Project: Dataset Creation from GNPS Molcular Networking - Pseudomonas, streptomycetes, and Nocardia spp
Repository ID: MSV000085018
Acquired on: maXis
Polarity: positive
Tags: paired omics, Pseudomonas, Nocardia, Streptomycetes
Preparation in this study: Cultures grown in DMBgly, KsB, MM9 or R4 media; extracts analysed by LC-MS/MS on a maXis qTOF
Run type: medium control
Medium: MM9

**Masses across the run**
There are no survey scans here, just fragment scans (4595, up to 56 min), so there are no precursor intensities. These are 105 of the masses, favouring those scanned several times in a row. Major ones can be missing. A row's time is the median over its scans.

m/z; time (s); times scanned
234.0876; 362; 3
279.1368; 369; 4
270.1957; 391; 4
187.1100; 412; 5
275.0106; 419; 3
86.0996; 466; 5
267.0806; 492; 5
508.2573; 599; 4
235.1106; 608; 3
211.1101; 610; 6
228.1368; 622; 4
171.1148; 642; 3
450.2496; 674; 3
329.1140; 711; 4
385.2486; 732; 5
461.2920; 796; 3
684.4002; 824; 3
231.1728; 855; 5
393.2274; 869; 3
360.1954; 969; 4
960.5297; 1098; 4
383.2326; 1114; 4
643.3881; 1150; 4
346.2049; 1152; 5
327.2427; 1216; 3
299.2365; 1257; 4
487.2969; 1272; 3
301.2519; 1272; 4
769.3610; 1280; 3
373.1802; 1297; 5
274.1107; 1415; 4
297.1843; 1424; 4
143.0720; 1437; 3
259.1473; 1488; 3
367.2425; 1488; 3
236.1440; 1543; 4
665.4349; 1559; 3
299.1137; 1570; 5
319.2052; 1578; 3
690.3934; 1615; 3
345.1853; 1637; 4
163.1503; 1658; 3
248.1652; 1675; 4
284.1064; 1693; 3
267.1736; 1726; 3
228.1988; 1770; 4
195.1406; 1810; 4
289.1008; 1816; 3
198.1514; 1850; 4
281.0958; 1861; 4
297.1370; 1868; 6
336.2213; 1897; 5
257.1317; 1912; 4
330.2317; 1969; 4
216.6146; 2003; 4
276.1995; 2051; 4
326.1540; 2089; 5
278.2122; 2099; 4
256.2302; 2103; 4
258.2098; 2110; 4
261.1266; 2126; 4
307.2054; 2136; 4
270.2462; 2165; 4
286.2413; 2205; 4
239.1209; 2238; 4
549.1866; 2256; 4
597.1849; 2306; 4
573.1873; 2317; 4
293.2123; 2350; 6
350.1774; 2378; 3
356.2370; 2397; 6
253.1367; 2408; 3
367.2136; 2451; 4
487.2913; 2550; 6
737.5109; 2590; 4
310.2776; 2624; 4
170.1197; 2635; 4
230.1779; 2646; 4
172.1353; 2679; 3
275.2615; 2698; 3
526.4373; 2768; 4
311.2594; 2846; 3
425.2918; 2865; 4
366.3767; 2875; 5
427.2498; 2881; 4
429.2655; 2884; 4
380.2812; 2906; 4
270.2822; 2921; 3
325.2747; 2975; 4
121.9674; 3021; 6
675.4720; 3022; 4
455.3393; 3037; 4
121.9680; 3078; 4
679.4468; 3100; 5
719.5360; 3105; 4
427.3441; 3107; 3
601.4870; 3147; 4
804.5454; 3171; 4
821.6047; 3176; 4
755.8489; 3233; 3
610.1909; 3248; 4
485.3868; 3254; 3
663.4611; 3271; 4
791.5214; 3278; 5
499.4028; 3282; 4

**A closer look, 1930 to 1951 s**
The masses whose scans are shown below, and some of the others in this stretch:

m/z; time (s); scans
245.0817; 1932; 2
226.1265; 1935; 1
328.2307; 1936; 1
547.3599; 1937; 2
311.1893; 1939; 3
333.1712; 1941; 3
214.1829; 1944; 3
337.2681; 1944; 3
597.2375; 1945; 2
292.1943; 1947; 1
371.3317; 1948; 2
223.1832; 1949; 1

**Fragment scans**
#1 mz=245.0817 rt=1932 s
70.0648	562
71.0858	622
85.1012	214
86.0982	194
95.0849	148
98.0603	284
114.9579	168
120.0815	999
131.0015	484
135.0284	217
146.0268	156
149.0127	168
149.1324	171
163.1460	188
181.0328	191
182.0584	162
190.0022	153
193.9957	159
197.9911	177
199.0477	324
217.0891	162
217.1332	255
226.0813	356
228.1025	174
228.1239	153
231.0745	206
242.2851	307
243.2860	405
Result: Small ions: 98.0603 C5H8NO+.

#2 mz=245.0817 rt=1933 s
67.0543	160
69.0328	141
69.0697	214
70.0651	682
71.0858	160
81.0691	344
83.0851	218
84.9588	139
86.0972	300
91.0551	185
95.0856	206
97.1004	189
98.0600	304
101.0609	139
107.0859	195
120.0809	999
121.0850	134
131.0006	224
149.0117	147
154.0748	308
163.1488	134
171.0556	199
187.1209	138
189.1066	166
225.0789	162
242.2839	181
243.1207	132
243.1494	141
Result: Small ions: 107.0859 C8H11+, 98.0600 C5H8NO+, 70.0651 C4H8N+, 67.0543 C5H7+. Possible markers: 70.0651 (proline immonium).

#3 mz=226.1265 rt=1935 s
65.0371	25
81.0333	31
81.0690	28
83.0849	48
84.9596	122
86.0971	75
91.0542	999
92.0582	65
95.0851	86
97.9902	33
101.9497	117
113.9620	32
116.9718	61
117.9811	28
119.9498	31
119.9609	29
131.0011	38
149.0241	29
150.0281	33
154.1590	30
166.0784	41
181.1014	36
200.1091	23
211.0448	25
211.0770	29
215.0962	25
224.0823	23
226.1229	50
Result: Small ions: 95.0851 C7H11+, 91.0542 C7H7+, 86.0971 C5H12N+. Possible markers: 91.0542 (benzyl or tropylium).

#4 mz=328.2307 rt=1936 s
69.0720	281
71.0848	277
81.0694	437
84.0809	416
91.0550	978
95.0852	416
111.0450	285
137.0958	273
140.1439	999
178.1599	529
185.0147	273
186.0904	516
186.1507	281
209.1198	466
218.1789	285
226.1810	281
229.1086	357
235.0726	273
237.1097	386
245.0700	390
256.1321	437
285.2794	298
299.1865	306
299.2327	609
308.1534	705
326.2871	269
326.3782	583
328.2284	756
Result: Best ion formula, uncertain: C21H30NO2+.

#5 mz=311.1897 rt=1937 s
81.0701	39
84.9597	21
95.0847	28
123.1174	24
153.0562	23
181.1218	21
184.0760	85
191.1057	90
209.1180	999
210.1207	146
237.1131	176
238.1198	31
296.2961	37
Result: Likely formula C17H26O5 ([M+H]+, ion C17H27O5+). A better scan would help confirm this. Confidence 0.81.
Assigned peaks:
209.1180 C12H17O3+ loss of C5H10O2
237.1131 C13H17O4+ loss of C4H10O

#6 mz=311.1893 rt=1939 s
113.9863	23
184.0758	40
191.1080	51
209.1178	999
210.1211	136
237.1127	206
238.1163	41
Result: Likely formula C17H26O5 ([M+H]+, ion C17H27O5+). A better scan would help confirm this. Confidence 0.84.
Assigned peaks:
209.1178 C12H17O3+ loss of C5H10O2
237.1127 C13H17O4+ loss of C4H10O

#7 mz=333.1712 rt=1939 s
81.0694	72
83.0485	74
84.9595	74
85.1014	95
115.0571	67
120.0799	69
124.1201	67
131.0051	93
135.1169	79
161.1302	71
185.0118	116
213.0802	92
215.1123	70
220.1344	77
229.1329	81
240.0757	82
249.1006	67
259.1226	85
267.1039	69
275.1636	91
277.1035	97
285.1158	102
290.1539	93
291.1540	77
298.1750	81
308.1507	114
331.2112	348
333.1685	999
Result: Comes out with scan 5, and together they fit one molecule, C17H26O5, as [M+H]+ there and [M+Na]+ here. Going by this scan only: Small ions: 135.1169 C10H15+, 85.1014 C6H13+, 81.0694 C6H9+.

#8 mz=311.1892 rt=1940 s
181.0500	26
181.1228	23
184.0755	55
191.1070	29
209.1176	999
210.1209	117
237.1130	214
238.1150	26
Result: Likely formula C17H26O5 ([M+H]+, ion C17H27O5+). Confidence 0.88.
Assigned peaks:
209.1176 C12H17O3+ loss of C5H10O2
237.1130 C13H17O4+ loss of C4H10O

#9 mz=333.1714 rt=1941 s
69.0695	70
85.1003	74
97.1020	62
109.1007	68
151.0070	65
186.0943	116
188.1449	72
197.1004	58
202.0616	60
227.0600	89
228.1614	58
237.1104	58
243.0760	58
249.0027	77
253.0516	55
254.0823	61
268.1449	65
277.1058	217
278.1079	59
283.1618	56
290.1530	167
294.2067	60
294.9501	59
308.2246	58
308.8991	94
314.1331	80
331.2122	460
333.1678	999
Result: Comes out with scan 5, and together they fit one molecule, C17H26O5, as [M+H]+ there and [M+Na]+ here. That would make the ion C17H26NaO5+.

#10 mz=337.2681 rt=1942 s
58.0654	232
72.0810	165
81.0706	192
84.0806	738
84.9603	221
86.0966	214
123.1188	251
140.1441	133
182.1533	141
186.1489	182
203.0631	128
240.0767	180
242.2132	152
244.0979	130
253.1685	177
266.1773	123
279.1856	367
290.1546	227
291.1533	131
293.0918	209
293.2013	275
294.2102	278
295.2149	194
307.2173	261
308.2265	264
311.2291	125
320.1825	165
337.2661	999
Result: Formula candidates: C23H33N2+, score 0.16. Small ions: 140.1441 C9H18N+, 86.0966 C5H12N+, 84.0806 C5H10N+, 81.0706 C6H9+, 72.0810 C4H10N+, 58.0654 C3H8N+. Possible markers: 86.0966 (leucine or isoleucine immonium), 84.0806 (lysine or pipecolate immonium).

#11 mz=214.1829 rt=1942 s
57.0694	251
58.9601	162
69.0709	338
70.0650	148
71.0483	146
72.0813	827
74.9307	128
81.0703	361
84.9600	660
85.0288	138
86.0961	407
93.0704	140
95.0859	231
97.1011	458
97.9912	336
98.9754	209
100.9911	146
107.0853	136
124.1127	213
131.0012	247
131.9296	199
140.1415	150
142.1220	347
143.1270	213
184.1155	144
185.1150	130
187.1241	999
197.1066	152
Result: Not annotated.

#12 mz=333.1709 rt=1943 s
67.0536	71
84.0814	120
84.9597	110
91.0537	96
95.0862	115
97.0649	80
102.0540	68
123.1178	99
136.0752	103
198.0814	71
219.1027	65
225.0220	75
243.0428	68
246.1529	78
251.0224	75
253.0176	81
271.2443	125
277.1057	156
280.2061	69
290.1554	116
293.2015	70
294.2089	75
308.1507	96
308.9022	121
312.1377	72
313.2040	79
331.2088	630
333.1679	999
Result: Elutes with scan 5, and the two masses fit one molecule, C17H26O5, as [M+H]+ there and [M+Na]+ here. Going by this scan only: Neutral losses: C4H8 to 277.1057. Small ions: 97.0649 C6H9O+, 95.0862 C7H11+, 91.0537 C7H7+, 84.0814 C5H10N+. Possible markers: 91.0537 (benzyl or tropylium), 84.0814 (lysine or pipecolate immonium).

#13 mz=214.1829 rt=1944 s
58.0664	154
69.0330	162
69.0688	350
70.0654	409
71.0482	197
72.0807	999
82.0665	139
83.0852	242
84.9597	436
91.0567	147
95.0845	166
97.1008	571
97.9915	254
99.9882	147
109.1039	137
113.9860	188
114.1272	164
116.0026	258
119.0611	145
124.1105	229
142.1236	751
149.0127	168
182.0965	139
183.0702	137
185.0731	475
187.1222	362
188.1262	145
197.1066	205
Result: No confident match or formula.

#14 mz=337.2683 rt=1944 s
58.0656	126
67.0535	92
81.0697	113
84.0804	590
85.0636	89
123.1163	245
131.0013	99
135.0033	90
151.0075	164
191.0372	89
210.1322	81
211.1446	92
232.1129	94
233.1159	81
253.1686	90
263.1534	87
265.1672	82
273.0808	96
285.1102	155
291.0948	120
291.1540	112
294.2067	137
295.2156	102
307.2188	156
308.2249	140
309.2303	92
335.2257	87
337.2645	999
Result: Small ions: 84.0804 C5H10N+, 81.0697 C6H9+, 58.0656 C3H8N+. Possible markers: 84.0804 (lysine or pipecolate immonium).

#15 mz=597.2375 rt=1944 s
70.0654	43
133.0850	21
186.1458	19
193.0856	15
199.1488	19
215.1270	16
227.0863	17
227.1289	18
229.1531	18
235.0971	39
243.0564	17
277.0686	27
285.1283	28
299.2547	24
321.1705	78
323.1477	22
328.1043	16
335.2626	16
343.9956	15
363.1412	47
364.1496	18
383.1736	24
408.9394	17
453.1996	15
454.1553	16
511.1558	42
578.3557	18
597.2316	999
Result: Small ions: 70.0654 C4H8N+. Possible markers: 70.0654 (proline immonium).

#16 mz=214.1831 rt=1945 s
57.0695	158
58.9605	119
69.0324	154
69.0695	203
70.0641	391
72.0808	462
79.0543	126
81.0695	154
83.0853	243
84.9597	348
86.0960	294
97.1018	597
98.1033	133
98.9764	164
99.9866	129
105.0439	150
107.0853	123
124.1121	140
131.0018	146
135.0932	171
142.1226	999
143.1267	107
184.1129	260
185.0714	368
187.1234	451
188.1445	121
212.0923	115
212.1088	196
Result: Formula candidates: C12H24NO2+, score 0.27.

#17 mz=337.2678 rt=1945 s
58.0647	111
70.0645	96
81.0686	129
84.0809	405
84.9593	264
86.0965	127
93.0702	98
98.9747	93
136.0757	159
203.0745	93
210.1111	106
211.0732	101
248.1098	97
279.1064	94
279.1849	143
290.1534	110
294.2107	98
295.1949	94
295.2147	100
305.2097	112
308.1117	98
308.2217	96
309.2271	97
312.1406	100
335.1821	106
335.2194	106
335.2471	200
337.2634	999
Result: Small ions: 136.0757 C8H10NO+, 93.0702 C7H9+, 86.0965 C5H12N+, 84.0809 C5H10N+, 58.0647 C3H8N+. Possible markers: 136.0757 (tyrosine immonium), 86.0965 (leucine or isoleucine immonium), 84.0809 (lysine or pipecolate immonium).

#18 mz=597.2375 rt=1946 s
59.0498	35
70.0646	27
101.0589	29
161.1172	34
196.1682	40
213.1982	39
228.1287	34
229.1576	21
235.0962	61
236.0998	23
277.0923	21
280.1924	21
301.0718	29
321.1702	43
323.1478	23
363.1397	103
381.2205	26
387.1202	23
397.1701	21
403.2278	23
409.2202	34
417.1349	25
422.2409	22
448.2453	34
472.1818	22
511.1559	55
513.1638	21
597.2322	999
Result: Small ions: 161.1172 C8H17O3+, 70.0646 C4H8N+, 59.0498 C3H7O+. Possible markers: 70.0646 (proline immonium).

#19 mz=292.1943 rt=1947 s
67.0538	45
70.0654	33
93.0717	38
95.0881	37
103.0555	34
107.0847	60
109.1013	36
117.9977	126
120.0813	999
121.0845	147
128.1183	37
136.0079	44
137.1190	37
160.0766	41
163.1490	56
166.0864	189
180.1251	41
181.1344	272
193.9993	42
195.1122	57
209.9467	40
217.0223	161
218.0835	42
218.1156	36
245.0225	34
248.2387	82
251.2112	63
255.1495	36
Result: [M+H]+ of C17H25NO3; a weak lead is Phe-C8:0, CCCCCCCC(=O)NC(Cc1ccccc1)C(=O)O or something close to it. Confidence 0.65. Likely class: Carboxylic acids and derivatives.
Assigned peaks:
67.0538 C5H7+
107.0847 C8H11+ loss of C9H15NO3
120.0813 C8H10N+ loss of C9H16O3
160.0766 C10H10NO+ loss of C7H16O2
163.1490 C12H19+ loss of C5H7NO3
166.0864 C9H12NO2+ loss of C8H14O
Possible structures for C17H25NO3 [M+H]+ (probability):
0.32 Phe-C8:0, CCCCCCCC(=O)NC(Cc1ccccc1)C(=O)O
0.68 other

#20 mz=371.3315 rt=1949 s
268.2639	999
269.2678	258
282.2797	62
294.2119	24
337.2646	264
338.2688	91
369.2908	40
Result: Formula candidates: C21H43N2O3+, score 0.23.

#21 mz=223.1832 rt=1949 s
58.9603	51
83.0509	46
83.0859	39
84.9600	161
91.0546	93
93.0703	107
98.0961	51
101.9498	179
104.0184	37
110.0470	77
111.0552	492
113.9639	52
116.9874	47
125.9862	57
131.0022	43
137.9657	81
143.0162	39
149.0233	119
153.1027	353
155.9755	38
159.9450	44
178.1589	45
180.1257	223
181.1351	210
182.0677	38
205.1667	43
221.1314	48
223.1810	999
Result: Best ion formula, uncertain: C13H23N2O+. Confidence 0.57.
Assigned peaks:
83.0859 C6H11+ loss of C7H12N2O
91.0546 C7H7+ loss of C6H16N2O
93.0703 C7H9+ loss of C6H14N2O
98.0961 C6H12N+ loss of C7H11NO
110.0470 C5H6N2O+•
111.0552 C5H7N2O+ loss of C8H16
153.1027 C8H13N2O+ loss of C5H10
178.1589 C12H20N+ loss of CH3NO
180.1257 C10H16N2O+•
223.1810 C13H23N2O+ (precursor)

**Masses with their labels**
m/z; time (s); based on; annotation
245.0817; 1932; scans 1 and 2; unknown
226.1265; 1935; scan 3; unknown
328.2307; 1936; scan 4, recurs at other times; tentatively C21H30NO2+ (perhaps background, or a peak's tail)
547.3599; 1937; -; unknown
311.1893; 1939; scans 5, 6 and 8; probably C17H26O5 [M+H]+
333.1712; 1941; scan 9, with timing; probably [M+Na]+ of the molecule that gives 311.1893 (C17H26O5)
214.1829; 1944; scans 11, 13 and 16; unknown
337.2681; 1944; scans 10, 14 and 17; unknown
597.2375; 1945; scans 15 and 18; unknown
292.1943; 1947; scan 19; tentatively Phe-C8:0 or an isomer, C17H25NO3 [M+H]+
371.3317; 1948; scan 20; unknown
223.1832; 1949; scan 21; tentatively C13H23N2O+

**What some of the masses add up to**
- At 1939 s, 2 masses probably come from one molecule, C17H26O5: 311.1893 [M+H]+ and 333.1712 [M+Na]+.